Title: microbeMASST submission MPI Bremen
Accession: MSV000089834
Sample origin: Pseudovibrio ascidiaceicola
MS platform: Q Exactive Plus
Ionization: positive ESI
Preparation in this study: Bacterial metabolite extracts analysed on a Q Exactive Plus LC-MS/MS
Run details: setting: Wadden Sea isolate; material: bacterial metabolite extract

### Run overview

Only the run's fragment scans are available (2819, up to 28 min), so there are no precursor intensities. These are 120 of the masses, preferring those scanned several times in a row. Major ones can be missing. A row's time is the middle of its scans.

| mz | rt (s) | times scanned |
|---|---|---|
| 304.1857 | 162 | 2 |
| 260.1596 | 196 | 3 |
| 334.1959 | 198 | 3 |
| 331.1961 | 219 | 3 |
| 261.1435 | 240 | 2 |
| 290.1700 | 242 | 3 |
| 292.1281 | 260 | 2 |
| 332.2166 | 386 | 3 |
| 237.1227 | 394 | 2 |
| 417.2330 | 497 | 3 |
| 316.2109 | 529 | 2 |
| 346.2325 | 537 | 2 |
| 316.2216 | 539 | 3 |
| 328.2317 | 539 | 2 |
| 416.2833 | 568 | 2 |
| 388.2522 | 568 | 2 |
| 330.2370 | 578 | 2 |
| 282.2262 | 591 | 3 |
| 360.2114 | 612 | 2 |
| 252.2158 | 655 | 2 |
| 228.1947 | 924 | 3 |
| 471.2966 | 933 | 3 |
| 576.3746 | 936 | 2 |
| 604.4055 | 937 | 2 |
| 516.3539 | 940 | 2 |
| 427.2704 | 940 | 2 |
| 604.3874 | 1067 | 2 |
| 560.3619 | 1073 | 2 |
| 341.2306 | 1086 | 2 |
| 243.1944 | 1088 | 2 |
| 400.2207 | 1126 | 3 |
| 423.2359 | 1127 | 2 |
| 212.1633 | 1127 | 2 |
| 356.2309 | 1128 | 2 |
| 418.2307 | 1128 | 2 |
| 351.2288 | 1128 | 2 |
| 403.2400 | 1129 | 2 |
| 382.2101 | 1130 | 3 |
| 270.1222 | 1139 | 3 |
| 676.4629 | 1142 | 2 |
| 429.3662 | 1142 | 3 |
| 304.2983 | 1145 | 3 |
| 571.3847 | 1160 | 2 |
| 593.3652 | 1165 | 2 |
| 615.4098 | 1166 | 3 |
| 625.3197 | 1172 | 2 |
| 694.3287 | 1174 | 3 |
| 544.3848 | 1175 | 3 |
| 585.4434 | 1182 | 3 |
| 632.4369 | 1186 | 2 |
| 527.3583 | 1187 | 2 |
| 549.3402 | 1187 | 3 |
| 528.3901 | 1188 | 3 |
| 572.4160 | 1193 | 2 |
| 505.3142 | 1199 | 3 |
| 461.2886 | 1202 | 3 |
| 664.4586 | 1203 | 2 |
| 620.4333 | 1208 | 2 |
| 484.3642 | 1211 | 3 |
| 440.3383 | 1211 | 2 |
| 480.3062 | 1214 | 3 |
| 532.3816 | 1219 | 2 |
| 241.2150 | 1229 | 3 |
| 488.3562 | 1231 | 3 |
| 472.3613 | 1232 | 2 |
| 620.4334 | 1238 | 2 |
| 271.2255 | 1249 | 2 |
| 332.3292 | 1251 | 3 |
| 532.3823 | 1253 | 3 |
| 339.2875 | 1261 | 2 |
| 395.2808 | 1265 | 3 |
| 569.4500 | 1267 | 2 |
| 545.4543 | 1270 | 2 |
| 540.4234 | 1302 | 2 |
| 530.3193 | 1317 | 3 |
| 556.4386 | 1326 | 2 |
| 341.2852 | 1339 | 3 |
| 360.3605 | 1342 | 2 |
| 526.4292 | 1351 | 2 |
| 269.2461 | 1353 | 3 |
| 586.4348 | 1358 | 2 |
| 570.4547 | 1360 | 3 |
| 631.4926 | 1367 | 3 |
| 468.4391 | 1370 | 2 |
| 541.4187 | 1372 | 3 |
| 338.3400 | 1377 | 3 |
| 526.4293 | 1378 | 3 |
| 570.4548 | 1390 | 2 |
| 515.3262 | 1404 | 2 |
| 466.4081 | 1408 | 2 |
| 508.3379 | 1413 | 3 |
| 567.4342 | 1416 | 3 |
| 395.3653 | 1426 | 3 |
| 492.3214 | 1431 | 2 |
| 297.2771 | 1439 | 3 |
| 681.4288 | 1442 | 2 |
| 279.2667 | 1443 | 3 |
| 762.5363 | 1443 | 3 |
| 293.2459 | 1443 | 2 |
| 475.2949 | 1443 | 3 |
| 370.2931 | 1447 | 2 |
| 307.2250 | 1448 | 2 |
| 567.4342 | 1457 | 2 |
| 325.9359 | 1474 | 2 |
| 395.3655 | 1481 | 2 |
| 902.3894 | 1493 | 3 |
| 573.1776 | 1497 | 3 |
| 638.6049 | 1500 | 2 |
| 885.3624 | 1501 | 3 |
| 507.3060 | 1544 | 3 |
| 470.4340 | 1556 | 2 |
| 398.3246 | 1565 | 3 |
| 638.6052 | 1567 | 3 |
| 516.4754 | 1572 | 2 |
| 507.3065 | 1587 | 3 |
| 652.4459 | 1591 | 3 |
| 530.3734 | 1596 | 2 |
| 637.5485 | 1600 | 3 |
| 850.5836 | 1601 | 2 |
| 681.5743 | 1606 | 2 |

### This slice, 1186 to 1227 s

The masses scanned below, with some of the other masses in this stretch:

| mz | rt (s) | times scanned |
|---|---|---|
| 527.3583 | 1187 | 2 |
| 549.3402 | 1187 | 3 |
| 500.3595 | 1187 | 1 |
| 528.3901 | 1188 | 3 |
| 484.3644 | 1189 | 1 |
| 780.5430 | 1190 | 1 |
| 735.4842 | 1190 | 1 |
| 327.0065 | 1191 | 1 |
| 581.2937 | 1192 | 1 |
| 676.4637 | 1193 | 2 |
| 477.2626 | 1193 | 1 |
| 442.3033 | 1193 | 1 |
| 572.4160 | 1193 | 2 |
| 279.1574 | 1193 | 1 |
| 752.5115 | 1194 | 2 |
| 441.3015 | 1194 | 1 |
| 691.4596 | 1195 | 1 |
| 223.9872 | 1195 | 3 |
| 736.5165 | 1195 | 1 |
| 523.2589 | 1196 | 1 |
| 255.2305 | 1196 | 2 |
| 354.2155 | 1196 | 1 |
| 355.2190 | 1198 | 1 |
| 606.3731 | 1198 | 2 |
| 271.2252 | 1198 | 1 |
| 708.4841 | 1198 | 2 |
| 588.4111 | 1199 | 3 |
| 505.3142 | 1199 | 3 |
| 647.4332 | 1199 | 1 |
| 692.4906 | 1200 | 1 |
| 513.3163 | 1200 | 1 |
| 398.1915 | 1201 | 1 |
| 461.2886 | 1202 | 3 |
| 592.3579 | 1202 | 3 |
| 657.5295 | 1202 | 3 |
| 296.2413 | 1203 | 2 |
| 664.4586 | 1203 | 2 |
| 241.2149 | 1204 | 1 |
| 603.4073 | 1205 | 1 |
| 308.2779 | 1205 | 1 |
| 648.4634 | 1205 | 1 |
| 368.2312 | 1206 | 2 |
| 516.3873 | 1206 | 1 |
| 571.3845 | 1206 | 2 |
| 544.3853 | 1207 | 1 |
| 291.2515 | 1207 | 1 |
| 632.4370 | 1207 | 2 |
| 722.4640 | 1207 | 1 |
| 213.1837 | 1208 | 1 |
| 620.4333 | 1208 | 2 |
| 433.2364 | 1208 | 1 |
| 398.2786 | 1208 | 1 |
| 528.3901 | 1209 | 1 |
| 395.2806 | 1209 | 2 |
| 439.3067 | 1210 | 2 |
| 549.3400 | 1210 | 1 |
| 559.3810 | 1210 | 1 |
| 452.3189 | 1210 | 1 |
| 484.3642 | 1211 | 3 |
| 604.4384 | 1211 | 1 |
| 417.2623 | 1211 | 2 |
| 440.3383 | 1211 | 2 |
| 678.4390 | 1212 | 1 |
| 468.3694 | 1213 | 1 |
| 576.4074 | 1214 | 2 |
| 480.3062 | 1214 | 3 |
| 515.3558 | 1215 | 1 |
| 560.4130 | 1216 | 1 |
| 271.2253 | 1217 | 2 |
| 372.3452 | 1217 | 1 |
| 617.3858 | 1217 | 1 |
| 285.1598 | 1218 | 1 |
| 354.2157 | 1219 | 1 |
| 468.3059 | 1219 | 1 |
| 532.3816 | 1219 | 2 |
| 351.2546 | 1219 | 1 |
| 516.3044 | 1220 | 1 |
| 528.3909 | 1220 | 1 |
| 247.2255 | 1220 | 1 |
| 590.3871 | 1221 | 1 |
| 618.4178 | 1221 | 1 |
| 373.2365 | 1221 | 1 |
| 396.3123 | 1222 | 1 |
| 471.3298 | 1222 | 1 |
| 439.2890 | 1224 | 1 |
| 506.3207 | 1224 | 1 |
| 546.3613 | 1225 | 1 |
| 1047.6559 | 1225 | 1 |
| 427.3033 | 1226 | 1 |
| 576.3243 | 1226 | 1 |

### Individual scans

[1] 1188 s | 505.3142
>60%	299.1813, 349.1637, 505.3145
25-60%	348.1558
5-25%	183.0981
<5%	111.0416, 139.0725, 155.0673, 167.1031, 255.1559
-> Ion formula probably C24H50NaO7S+.
Assigned peaks:
  111.0416 C4H8NaO2+
  139.0725 C6H12NaO2+
  155.0673 C6H12NaO3+
  183.0981 C8H16NaO3+
  255.1559 C12H24NaO4+
  299.1813 C14H28NaO5+
  349.1637 C14H30NaO6S+
  505.3145 C24H50NaO7S+ (precursor)

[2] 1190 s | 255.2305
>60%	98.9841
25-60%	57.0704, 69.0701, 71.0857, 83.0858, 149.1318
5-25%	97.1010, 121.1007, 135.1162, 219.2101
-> The ion is C16H31O2+.
Assigned peaks:
  57.0704 C4H9+
  69.0701 C5H9+
  71.0857 C5H11+
  83.0858 C6H11+
  97.1010 C7H13+
  121.1007 C9H13+
  135.1162 C10H15+
  219.2101 C16H27+ (2 H2O lost)

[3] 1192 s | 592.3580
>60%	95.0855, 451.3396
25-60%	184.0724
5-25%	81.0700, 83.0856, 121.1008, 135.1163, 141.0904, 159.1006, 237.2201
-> The ion is C29H55NO9P+.
Assigned peaks:
  81.0700 C6H9+
  83.0856 C6H11+
  95.0855 C7H11+
  121.1008 C9H13+
  135.1163 C10H15+
  141.0904 C8H13O2+
  159.1006 C8H15O3+
  184.0724 C5H15NO4P+
  237.2201 C16H29O+
  451.3396 C27H47O5+

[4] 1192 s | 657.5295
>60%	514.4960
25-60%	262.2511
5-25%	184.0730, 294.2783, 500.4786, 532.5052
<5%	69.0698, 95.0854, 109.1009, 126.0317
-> Ion formula probably C37H74N2O5P+.
Assigned peaks:
  95.0854 C7H11+
  184.0730 C5H15NO4P+
  294.2783 C19H36NO+
  514.4960 C35H64NO+
Structure candidates for C37H73N2O5P [M+H]+, most likely first:
  CCCCCCCCCC=CCCC=CC(O)C(COP(=O)(O)CCN)NC(=O)CCCCCCCCCCCCCCCC (in silico) 16%
  none of these 84%

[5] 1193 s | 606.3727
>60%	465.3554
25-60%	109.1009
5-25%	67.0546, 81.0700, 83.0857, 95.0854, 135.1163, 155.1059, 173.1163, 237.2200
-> The ion is C30H57NO9P+.
Assigned peaks:
  67.0546 C5H7+
  81.0700 C6H9+
  83.0857 C6H11+
  95.0854 C7H11+
  109.1009 C8H13+
  135.1163 C10H15+
  155.1059 C9H15O2+
  173.1163 C9H17O3+
  237.2200 C16H29O+
  465.3554 C28H49O5+

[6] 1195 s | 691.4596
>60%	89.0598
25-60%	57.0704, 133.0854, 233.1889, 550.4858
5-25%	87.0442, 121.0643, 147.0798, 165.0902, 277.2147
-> [M+H]+ of C36H66O12; best candidate, uncertain: Octoxynol-11, CC(C)(C)CC(C)(C)c1ccc(OCCOCCOCCOCCOCCOCCOCCOCCOCCOCCOCCO)cc1.
Assigned peaks:
  57.0704 C4H9+
  87.0442 C4H7O2+
  89.0598 C4H9O2+
  121.0643 C8H9O+
  133.0854 C6H13O3+
  147.0798 C10H11O+
  165.0902 C10H13O2+
  233.1889 C16H25O+
  277.2147 C18H29O2+
Structure candidates for C36H66O12 [M+H]+, most likely first:
  Octoxynol-11, CC(C)(C)CC(C)(C)c1ccc(OCCOCCOCCOCCOCCOCCOCCOCCOCCOCCOCCO)cc1 52%
  CCCCCCCCc1ccc(OCCOCCOCCOCCOCCOCCOCCOCCOCCOCCOCCO)cc1 5%
  none of these 43%

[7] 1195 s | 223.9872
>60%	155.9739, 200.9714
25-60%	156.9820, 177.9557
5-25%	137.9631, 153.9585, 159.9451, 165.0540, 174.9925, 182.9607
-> Likely inorganic or metal-containing ion.

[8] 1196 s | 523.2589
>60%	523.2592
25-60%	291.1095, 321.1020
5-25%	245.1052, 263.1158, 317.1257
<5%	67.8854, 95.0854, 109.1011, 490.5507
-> Low-mass fragments fit 109.1011 C8H13+, 95.0854 C7H11+. No formula scored well. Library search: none.

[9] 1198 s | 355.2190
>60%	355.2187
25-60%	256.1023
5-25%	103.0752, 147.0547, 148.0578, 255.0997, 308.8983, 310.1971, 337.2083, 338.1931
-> Ion formula probably C21H28N3O2+. What was isolated is the M+1 isotope of that ion.

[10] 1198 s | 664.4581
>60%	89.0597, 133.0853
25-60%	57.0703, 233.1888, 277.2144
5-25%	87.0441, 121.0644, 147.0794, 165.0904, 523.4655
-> Ion C34H66NO11+, likely [M+NH4]+ of C34H62O11; structure open.
Assigned peaks:
  57.0703 C4H9+
  87.0441 C4H7O2+
  89.0597 C4H9O2+
  121.0644 C8H9O+
  133.0853 C6H13O3+
  147.0794 C10H11O+
  165.0904 C10H13O2+
  233.1888 C16H25O+
Structure candidates for C34H62O11 [M+NH4]+, most likely first:
  Oxtoxynol-10, CC(C)(C)CC(C)(C)c1ccc(OCCOCCOCCOCCOCCOCCOCCOCCOCCOCCO)cc1 48%
  CCCCCCCCc1ccc(OCCOCCOCCOCCOCCOCCOCCOCCOCCOCCO)cc1 10%
  none of these 42%

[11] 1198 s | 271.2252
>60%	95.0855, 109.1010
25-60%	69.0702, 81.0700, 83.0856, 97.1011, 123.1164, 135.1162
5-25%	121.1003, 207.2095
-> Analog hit: 8-hydroxy-8-(3-octyloxiran-2-yl)octanoic acid | CCCCCCCCC1OC1C(O)CCCCCCC(=O)O | [M+H]+ | delta -44.0262 | -C2H4O. Likely C16H30O3, observed as [M+H]+. Treat the relationship as a lead only.
Assigned peaks:
  69.0702 C5H9+
  81.0700 C6H9+
  83.0856 C6H11+
  95.0855 C7H11+
  97.1011 C7H13+
  109.1010 C8H13+
  121.1003 C9H13+
  123.1164 C9H15+
  135.1162 C10H15+

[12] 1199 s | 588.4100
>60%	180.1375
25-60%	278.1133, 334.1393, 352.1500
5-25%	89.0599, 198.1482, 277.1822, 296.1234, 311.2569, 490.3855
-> Ion formula probably C28H62NO9S+. This scan alone may not settle the call.
Assigned peaks:
  89.0599 C4H9O2+
  180.1375 C11H18NO+
  198.1482 C11H20NO2+
  277.1822 C14H29O3S+
  311.2569 C19H35O3+

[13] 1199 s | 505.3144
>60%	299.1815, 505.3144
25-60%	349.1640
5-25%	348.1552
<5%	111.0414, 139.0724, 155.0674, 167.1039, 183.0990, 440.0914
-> Ion formula probably C24H50NaO7S+.
Assigned peaks:
  111.0414 C4H8NaO2+
  167.1039 C8H16NaO2+
  299.1815 C14H28NaO5+
  349.1640 C14H30NaO6S+
  505.3144 C24H50NaO7S+ (precursor)

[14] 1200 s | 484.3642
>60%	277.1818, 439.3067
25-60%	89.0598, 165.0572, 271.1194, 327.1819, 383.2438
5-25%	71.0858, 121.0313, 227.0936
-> Neutral losses: C2H7N to 439.3067. Low-mass fragments fit 89.0598 C4H9O2+, 71.0858 C5H11+. Often a marker: 89.0598 (polyethylene glycol unit); isomers are possible. No formula scored well. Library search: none.

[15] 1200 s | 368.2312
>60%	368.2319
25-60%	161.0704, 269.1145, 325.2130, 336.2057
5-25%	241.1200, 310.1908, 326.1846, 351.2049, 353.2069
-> Ion C22H30N3O2+, likely [M+H]+ of C22H29N3O2; structure open.
Assigned peaks:
  161.0704 C9H9N2O+
  241.1200 C14H15N3O+•
  269.1145 C15H15N3O2+•
  310.1908 C19H24N3O+ (C3H6O lost)
  325.2130 C20H27N3O+•
  326.1846 C19H24N3O2+ (C3H6 lost)
  336.2057 C21H26N3O+ (CH4O lost)
  351.2049 C22H27N2O2+ (NH3 lost)
  368.2319 C22H30N3O2+ (precursor)
Structure candidates for C22H29N3O2 [M+H]+, most likely first:
  CCCCCCCc1c(C)[nH]c(C=C2N=C(c3ccc[nH]3)C=C2O)c1OC (in silico) 14%
  CCCCCCCc1c(C)[nH]c(C=C2N=C(c3ccc[nH]3)C=C2OC)c1O (in silico) 3%
  none of these 83%

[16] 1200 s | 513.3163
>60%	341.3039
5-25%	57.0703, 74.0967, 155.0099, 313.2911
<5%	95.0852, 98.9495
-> Probably LPG 18:0, C24H49O9P, as [M+H]+.
Assigned peaks:
  57.0703 C4H9+
  155.0099 C3H8O5P+
  341.3039 C21H41O3+

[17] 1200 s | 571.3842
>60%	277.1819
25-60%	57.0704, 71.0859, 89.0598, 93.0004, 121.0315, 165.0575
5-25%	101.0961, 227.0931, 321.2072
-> Ion formula probably C28H59O9S+. Another ion of the same compound would help confirm this.
Assigned peaks:
  57.0704 C4H9+
  71.0859 C5H11+
  89.0598 C4H9O2+
  93.0004 C2H5O2S+
  101.0961 C6H13O+
  121.0315 C4H9O2S+
  165.0575 C6H13O3S+
  277.1819 C14H29O3S+

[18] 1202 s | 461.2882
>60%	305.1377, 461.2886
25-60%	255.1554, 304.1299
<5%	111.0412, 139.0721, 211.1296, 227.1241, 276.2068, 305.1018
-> Ion formula probably C22H46NaO6S+.
Assigned peaks:
  255.1554 C12H24NaO4+
  305.1377 C12H26NaO5S+
  461.2886 C22H46NaO6S+ (precursor)

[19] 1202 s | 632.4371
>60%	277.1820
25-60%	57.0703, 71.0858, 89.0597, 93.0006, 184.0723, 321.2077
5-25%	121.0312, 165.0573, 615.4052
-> Low-mass fragments fit 89.0597 C4H9O2+, 71.0858 C5H11+, 57.0703 C4H9+. Often a marker: 89.0597 (polyethylene glycol unit); isomers are possible. No formula scored well. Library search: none.

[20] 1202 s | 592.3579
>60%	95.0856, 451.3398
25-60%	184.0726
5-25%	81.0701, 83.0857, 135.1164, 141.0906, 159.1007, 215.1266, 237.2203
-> The ion is C29H55NO9P+.
Assigned peaks:
  81.0701 C6H9+
  83.0857 C6H11+
  95.0856 C7H11+
  135.1164 C10H15+
  141.0906 C8H13O2+
  159.1007 C8H15O3+
  184.0726 C5H15NO4P+
  215.1266 C11H19O4+
  237.2203 C16H29O+
  451.3398 C27H47O5+

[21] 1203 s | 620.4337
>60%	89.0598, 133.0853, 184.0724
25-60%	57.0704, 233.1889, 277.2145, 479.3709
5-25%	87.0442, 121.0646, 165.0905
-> Low-mass fragments fit 133.0853 C6H13O3+, 121.0646 C8H9O+, 89.0598 C4H9O2+, 87.0442 C4H7O2+. Often a marker: 133.0853 (polyethylene glycol unit), 89.0598 (polyethylene glycol unit); isomers are possible. No formula scored well. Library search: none.

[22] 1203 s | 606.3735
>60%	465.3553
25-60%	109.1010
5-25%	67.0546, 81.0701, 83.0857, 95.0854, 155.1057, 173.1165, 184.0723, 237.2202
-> The ion is C30H57NO9P+.
Assigned peaks:
  67.0546 C5H7+
  81.0701 C6H9+
  83.0857 C6H11+
  95.0854 C7H11+
  109.1010 C8H13+
  155.1057 C9H15O2+
  173.1165 C9H17O3+
  184.0723 C5H15NO4P+
  237.2202 C16H29O+
  465.3553 C28H49O5+

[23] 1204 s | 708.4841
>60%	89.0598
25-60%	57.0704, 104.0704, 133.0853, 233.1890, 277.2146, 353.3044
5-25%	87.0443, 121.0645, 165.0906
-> Appears at about the same time as scan 6, and together they fit one molecule, C36H66O12, as [M+H]+ there and [M+NH4]+ here. That would make the ion C36H70NO12+.
Assigned peaks:
  57.0704 C4H9+
  87.0443 C4H7O2+
  89.0598 C4H9O2+
  121.0645 C8H9O+
  133.0853 C6H13O3+
  165.0906 C10H13O2+
  233.1890 C16H25O+
  277.2146 C18H29O2+
  353.3044 C22H41O3+

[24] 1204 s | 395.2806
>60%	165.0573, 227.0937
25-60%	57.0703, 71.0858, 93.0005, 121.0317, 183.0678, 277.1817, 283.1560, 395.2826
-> Low-mass fragments fit 71.0858 C5H11+, 57.0703 C4H9+. Candidate ion formulas, none certain: C20H43O5S+, score 0.21. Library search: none.

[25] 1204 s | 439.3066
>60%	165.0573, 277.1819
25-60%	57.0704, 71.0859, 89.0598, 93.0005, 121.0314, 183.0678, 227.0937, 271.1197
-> Low-mass fragments fit 89.0598 C4H9O2+, 71.0859 C5H11+. Often a marker: 89.0598 (polyethylene glycol unit); isomers are possible. Candidate ion formulas, none certain: C22H47O6S+, score 0.12. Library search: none.

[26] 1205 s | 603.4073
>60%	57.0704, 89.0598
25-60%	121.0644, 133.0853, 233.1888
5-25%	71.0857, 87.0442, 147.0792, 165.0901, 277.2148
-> [M+H]+ of C32H58O10; best candidate, uncertain: Igepal CA, CC(C)(C)CC(C)(C)c1ccc(OCCOCCOCCOCCOCCOCCOCCOCCOCCO)cc1.
Assigned peaks:
  57.0704 C4H9+
  71.0857 C5H11+
  87.0442 C4H7O2+
  89.0598 C4H9O2+
  121.0644 C8H9O+
  133.0853 C6H13O3+
  147.0792 C10H11O+
  165.0901 C10H13O2+
  233.1888 C16H25O+
  277.2148 C18H29O2+
Structure candidates for C32H58O10 [M+H]+, most likely first:
  Igepal CA, CC(C)(C)CC(C)(C)c1ccc(OCCOCCOCCOCCOCCOCCOCCOCCOCCO)cc1 57%
  none of these 43%

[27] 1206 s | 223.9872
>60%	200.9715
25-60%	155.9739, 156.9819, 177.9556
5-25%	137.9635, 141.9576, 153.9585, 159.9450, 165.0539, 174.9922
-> Likely inorganic or metal-containing ion.

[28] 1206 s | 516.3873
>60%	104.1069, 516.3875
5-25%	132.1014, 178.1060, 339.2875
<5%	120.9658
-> Likely LDGCC 18:1, CCCCCCCCC=CCCCCCCCC(=O)OCC(O)COC(OCC[N+](C)(C)C)C(=O)[O-] or a close isomer (C28H53NO7, [M+H]+).
Assigned peaks:
  104.1069 C5H14NO+
  132.1014 C6H14NO2+
  339.2875 C21H39O3+
  516.3875 C28H54NO7+ (precursor)
Structure candidates for C28H53NO7 [M+H]+, most likely first:
  LDGCC 18:1, CCCCCCCCC=CCCCCCCCC(=O)OCC(O)COC(OCC[N+](C)(C)C)C(=O)[O-] 31%
  none of these 69%

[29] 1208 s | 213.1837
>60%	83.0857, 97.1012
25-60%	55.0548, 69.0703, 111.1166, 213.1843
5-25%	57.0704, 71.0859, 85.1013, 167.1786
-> The ion is C13H25O2+.
Assigned peaks:
  55.0548 C4H7+
  57.0704 C4H9+
  69.0703 C5H9+
  71.0859 C5H11+
  83.0857 C6H11+
  85.1013 C6H13+
  97.1012 C7H13+
  111.1166 C8H15+
  167.1786 C12H23+ (CH2O2 lost)
  213.1843 C13H25O2+ (precursor)

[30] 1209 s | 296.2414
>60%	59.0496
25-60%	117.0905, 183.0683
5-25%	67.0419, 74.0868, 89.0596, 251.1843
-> Ion formula probably C14H34NO5+.
Assigned peaks:
  59.0496 C3H7O+
  89.0596 C4H9O2+
  117.0905 C6H13O2+
  251.1843 C12H27O5+ (C2H7N lost)
Structure candidates for C14H30O5 [M+NH4]+, most likely first:
  CCOCC(C)OCC(C)OCC(C)OCC(C)O 27%
  2-[2-[2-(2-ethoxypropoxy)propoxy]propoxy]propan-1-ol, CCOC(C)COC(C)COC(C)COC(C)CO 8%
  CCOCCCOCCCOCCCOCCCO (in silico) 3%
  none of these 62%

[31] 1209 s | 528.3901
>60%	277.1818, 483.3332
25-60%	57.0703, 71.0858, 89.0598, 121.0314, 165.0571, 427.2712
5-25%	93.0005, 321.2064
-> Neutral losses: C2H7N to 483.3332. Low-mass fragments fit 89.0598 C4H9O2+, 71.0858 C5H11+, 57.0703 C4H9+. Often a marker: 89.0598 (polyethylene glycol unit); isomers are possible. No formula scored well. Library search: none.

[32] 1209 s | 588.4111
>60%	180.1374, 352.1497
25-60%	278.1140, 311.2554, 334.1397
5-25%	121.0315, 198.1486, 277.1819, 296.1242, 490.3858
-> Ion formula probably C28H62NO9S+. This scan alone may not settle the call.

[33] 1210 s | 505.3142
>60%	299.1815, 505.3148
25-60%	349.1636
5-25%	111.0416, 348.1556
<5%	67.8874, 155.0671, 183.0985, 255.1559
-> Ion formula probably C24H50NaO7S+.
Assigned peaks:
  111.0416 C4H8NaO2+
  155.0671 C6H12NaO3+
  183.0985 C8H16NaO3+
  255.1559 C12H24NaO4+
  299.1815 C14H28NaO5+
  349.1636 C14H30NaO6S+
  505.3148 C24H50NaO7S+ (precursor)

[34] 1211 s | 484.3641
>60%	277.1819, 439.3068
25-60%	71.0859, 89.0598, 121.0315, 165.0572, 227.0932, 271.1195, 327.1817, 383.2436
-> Neutral losses: C2H7N to 439.3068. Low-mass fragments fit 89.0598 C4H9O2+, 71.0859 C5H11+. Often a marker: 89.0598 (polyethylene glycol unit); isomers are possible. No formula scored well. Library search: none.

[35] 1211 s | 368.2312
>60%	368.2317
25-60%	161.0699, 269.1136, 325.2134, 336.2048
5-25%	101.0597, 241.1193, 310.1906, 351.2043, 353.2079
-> Ion C22H30N3O2+, likely [M+H]+ of C22H29N3O2; structure open.
Assigned peaks:
  101.0597 C5H9O2+
  161.0699 C9H9N2O+
  310.1906 C19H24N3O+ (C3H6O lost)
  325.2134 C20H27N3O+•
  353.2079 C21H27N3O2+•
  368.2317 C22H30N3O2+ (precursor)
Structure candidates for C22H29N3O2 [M+H]+, most likely first:
  CCCCCCCc1c(C)[nH]c(C=C2N=C(c3ccc[nH]3)C=C2O)c1OC (in silico) 14%
  CCCCCCCc1c(C)[nH]c(C=C2N=C(c3ccc[nH]3)C=C2OC)c1O (in silico) 3%
  none of these 83%

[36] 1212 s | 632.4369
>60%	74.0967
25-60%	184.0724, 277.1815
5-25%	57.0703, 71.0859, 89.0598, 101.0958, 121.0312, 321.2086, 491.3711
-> Low-mass fragments fit 101.0958 C6H13O+, 89.0598 C4H9O2+, 74.0967 C4H12N+, 71.0859 C5H11+, 57.0703 C4H9+. Often a marker: 89.0598 (polyethylene glycol unit); isomers are possible. No formula scored well. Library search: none.

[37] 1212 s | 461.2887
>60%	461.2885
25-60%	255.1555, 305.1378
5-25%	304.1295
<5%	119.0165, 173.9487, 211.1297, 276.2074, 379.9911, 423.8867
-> Ion formula probably C22H46NaO6S+.
Assigned peaks:
  211.1297 C10H20NaO3+
  255.1555 C12H24NaO4+
  305.1378 C12H26NaO5S+
  461.2885 C22H46NaO6S+ (precursor)

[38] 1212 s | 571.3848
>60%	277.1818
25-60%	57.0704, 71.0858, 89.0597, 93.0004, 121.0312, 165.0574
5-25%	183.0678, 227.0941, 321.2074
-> Low-mass fragments fit 89.0597 C4H9O2+, 71.0858 C5H11+, 57.0704 C4H9+. Often a marker: 89.0597 (polyethylene glycol unit); isomers are possible. No formula scored well. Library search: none.

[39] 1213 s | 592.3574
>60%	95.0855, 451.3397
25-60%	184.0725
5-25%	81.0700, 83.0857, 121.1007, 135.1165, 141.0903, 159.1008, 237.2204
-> The ion is C29H55NO9P+. Likely class: Glycerophospholipids.
Assigned peaks:
  81.0700 C6H9+
  83.0857 C6H11+
  95.0855 C7H11+
  121.1007 C9H13+
  135.1165 C10H15+
  141.0903 C8H13O2+
  159.1008 C8H15O3+
  184.0725 C5H15NO4P+
  237.2204 C16H29O+
  451.3397 C27H47O5+

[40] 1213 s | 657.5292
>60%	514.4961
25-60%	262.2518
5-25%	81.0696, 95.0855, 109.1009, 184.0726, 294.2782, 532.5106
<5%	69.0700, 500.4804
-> Ion formula probably C37H74N2O5P+.
Assigned peaks:
  81.0696 C6H9+
  95.0855 C7H11+
  109.1009 C8H13+
  184.0726 C5H15NO4P+
  262.2518 C18H32N+
  294.2782 C19H36NO+
  500.4804 C34H62NO+
  514.4961 C35H64NO+
Structure candidates for C37H73N2O5P [M+H]+, most likely first:
  CCCCCCCCCC=CCCC=CC(O)C(COP(=O)(O)CCN)NC(=O)CCCCCCCCCCCCCCCC (in silico) 16%
  none of these 84%

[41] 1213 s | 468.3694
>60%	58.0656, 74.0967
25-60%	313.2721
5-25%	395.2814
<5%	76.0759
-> Low-mass fragments fit 74.0967 C4H12N+, 58.0656 C3H8N+. No formula scored well. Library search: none.

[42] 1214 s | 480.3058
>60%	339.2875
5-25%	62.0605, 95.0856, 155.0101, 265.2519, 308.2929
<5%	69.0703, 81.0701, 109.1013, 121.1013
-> Fragments are those of a lysophosphatidylethanolamine. Mass fits LPE 18:1, C23H46NO7P, as [M+H]+.
Assigned peaks:
  62.0605 C2H8NO+
  95.0856 C7H11+
  155.0101 C3H8O5P+
  265.2519 C18H33O+
  339.2875 C21H39O3+

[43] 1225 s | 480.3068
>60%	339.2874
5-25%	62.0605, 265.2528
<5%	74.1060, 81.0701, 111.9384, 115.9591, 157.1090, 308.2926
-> [M+H]+ of LPE 18:1, C23H46NO7P (rule-based lipid annotation). The chain is known only by its carbons and double bonds.
Assigned peaks:
  62.0605 C2H8NO+
  81.0701 C6H9+
  265.2528 C18H33O+
  339.2874 C21H39O3+

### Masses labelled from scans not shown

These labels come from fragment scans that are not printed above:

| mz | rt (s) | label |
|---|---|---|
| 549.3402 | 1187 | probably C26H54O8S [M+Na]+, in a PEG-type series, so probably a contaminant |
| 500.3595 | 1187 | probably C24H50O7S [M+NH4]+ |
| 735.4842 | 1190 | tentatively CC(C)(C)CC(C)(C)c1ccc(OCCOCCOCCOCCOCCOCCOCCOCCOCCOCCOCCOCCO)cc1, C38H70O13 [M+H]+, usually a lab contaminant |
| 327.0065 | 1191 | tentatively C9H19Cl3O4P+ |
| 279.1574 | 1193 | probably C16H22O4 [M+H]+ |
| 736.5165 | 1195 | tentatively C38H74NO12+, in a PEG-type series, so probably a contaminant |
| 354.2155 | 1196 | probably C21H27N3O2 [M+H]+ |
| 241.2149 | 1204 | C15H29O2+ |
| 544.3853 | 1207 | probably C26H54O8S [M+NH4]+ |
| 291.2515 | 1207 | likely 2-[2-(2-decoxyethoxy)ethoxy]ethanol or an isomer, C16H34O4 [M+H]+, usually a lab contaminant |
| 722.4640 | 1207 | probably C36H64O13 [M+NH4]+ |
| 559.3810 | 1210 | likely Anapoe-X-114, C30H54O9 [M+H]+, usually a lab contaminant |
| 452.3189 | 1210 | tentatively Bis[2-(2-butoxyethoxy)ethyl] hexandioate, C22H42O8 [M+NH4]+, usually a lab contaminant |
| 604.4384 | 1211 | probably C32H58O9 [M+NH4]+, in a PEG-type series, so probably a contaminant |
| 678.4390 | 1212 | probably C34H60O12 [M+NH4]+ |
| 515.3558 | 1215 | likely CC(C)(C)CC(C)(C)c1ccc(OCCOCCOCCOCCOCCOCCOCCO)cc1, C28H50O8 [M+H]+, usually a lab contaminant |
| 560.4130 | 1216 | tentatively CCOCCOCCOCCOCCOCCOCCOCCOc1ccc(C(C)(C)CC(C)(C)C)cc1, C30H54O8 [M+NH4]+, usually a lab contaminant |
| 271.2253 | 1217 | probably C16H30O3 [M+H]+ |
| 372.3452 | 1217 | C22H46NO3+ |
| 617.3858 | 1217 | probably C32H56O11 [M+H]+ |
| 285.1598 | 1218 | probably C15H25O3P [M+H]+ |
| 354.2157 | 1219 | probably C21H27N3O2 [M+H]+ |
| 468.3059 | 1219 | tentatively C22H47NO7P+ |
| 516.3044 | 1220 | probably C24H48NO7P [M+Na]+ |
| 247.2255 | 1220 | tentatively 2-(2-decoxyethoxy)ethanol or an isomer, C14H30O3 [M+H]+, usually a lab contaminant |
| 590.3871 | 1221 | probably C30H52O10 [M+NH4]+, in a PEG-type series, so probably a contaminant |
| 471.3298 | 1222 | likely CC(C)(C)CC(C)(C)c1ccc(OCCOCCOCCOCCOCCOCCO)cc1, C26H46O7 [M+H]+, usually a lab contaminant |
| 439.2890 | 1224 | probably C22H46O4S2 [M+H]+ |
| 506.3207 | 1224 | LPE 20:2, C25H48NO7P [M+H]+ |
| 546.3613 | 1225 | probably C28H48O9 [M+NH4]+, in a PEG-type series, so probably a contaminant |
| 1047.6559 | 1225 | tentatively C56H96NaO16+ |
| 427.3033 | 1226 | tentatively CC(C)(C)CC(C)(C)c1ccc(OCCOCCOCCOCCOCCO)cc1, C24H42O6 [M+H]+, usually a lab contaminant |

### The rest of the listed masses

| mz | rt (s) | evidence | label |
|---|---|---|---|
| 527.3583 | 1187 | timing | probably [M+H]+ of the molecule that gives 549.3402 (C26H54O8S), in a PEG-type series, so probably a contaminant |
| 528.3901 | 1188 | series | probably a PEG-type polymer or detergent, one of a series with steps of C2H4O |
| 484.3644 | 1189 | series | probably a PEG-type polymer or detergent, one of a series with steps of C2H4O |
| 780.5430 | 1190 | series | probably a PEG-type polymer or detergent, one of a series with steps of C2H4O |
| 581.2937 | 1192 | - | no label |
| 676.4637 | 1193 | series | probably a PEG-type polymer or detergent, one of a series with steps of C2H4O |
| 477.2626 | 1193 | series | probably a PEG-type polymer or detergent, one of a series with steps of C2H4O |
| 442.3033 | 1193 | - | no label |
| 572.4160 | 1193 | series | probably a PEG-type polymer or detergent, one of a series with steps of C2H4O |
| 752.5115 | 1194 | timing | probably [M+NH4]+ of the molecule that gives 735.4842 (C38H70O13), usually a lab contaminant |
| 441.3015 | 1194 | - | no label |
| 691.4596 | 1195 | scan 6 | tentatively Octoxynol-11, C36H66O12 [M+H]+, usually a lab contaminant |
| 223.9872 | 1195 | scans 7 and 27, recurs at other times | probably an inorganic or metal-containing ion (perhaps background, or a peak's tail) |
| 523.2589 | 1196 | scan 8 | no label |
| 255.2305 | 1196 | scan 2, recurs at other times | C16H31O2+ (perhaps background, or a peak's tail) |
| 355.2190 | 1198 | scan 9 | perhaps an isotope peak of C21H28N3O2+ |
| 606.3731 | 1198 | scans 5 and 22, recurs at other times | C30H57NO9P+ (perhaps background, or a peak's tail) |
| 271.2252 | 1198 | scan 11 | probably C16H30O3 [M+H]+ |
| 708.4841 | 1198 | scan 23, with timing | probably [M+NH4]+ of the molecule that gives 691.4596 (tentatively Octoxynol-11), usually a lab contaminant |
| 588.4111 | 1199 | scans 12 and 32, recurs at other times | tentatively C28H62NO9S+ (perhaps background, or a peak's tail) |
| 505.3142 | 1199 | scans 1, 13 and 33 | tentatively C24H50NaO7S+, in a PEG-type series, so probably a contaminant |
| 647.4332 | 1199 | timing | probably [M+H]+ of the molecule that gives 664.4586 (C34H62O11), in a PEG-type series, so probably a contaminant |
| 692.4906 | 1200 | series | probably a PEG-type polymer or detergent, one of a series with steps of C2H4O |
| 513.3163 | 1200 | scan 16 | likely LPG 18:0, C24H49O9P [M+H]+ |
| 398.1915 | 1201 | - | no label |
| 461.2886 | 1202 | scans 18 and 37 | tentatively C22H46NaO6S+, in a PEG-type series, so probably a contaminant |
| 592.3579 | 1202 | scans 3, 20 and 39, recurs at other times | C29H55NO9P+ (perhaps background, or a peak's tail) |
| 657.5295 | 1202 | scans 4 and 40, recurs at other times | tentatively C37H74N2O5P+ (perhaps background, or a peak's tail) |
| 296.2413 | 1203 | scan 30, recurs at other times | tentatively C14H34NO5+ (perhaps background, or a peak's tail) |
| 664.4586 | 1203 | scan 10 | probably C34H62O11 [M+NH4]+, in a PEG-type series, so probably a contaminant |
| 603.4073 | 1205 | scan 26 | tentatively Igepal CA, C32H58O10 [M+H]+, usually a lab contaminant |
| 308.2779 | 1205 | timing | probably [M+NH4]+ of the molecule that gives 291.2515 (likely 2-[2-(2-decoxyethoxy)ethoxy]ethanol or an isomer), usually a lab contaminant |
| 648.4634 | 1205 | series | probably a PEG-type polymer or detergent, one of a series with steps of C2H4O |
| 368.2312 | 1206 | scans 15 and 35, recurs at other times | probably C22H29N3O2 [M+H]+ (perhaps background, or a peak's tail) |
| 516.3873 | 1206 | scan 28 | likely LDGCC 18:1 or an isomer, C28H53NO7 [M+H]+, though it lies in a PEG-type series |
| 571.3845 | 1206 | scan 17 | tentatively C28H59O9S+, in a PEG-type series, so probably a contaminant |
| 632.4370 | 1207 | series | probably a PEG-type polymer or detergent, one of a series with steps of C2H4O |
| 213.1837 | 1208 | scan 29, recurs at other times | C13H25O2+ (perhaps background, or a peak's tail) |
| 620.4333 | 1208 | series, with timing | probably [M+NH4]+ of the molecule that gives 603.4073 (tentatively Igepal CA), usually a lab contaminant |
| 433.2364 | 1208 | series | probably a PEG-type polymer or detergent, one of a series with steps of C2H4O |
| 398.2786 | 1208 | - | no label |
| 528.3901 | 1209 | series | probably a PEG-type polymer or detergent, one of a series with steps of C2H4O |
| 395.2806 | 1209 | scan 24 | no label |
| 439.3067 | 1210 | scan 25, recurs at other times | no label (perhaps background, or a peak's tail) |
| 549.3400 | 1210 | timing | probably [M+Na]+ of the molecule that gives 544.3853 (C26H54O8S) |
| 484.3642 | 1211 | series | probably a PEG-type polymer or detergent, one of a series with steps of C2H4O |
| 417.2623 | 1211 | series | probably a PEG-type polymer or detergent, one of a series with steps of C2H4O |
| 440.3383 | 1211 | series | probably a PEG-type polymer or detergent, one of a series with steps of C2H4O |
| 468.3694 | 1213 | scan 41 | no label |
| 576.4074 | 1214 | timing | probably [M+NH4]+ of the molecule that gives 559.3810 (likely Anapoe-X-114), usually a lab contaminant |
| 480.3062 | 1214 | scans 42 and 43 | LPE 18:1, C23H46NO7P [M+H]+ |
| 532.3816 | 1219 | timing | probably [M+NH4]+ of the molecule that gives 515.3558 (C28H50O8), usually a lab contaminant |
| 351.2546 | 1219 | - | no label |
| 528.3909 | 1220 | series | probably a PEG-type polymer or detergent, one of a series with steps of C2H4O |
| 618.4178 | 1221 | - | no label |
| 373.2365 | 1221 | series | probably a PEG-type polymer or detergent, one of a series with steps of C2H4O |
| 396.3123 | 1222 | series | probably a PEG-type polymer or detergent, one of a series with steps of C2H4O |
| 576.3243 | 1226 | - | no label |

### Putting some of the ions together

- At 1187 s, 2 masses probably come from one molecule, C26H54O8S, in a PEG-type series, so probably a contaminant: 549.3402 [M+Na]+ and 527.3583 [M+H]+.
- At 1190 s, 2 masses probably come from one molecule, tentatively CC(C)(C)CC(C)(C)c1ccc(OCCOCCOCCOCCOCCOCCOCCOCCOCCOCCOCCOCCO)cc1 (C38H70O13), usually a lab contaminant: 735.4842 [M+H]+ and 752.5115 [M+NH4]+.
- At 1195 s, 2 masses probably come from one molecule, tentatively Octoxynol-11 (C36H66O12), usually a lab contaminant: 691.4596 [M+H]+ and 708.4841 [M+NH4]+.
- At 1203 s, 2 masses probably come from one molecule, C34H62O11, in a PEG-type series, so probably a contaminant: 664.4586 [M+NH4]+ and 647.4332 [M+H]+.
- At 1205 s, 2 masses probably come from one molecule, tentatively Igepal CA (C32H58O10), usually a lab contaminant: 603.4073 [M+H]+ and 620.4333 [M+NH4]+.
- At 1207 s, 2 masses probably come from one molecule, C26H54O8S: 544.3853 [M+NH4]+ and 549.3400 [M+Na]+.
- At 1207 s, 2 masses probably come from one molecule, likely 2-[2-(2-decoxyethoxy)ethoxy]ethanol or an isomer (C16H34O4), usually a lab contaminant: 291.2515 [M+H]+ and 308.2779 [M+NH4]+.
- At 1210 s, 2 masses probably come from one molecule, likely Anapoe-X-114 (C30H54O9), usually a lab contaminant: 559.3810 [M+H]+ and 576.4074 [M+NH4]+.
- At 1215 s, 2 masses probably come from one molecule, likely CC(C)(C)CC(C)(C)c1ccc(OCCOCCOCCOCCOCCOCCOCCO)cc1 (C28H50O8), usually a lab contaminant: 515.3558 [M+H]+ and 532.3816 [M+NH4]+.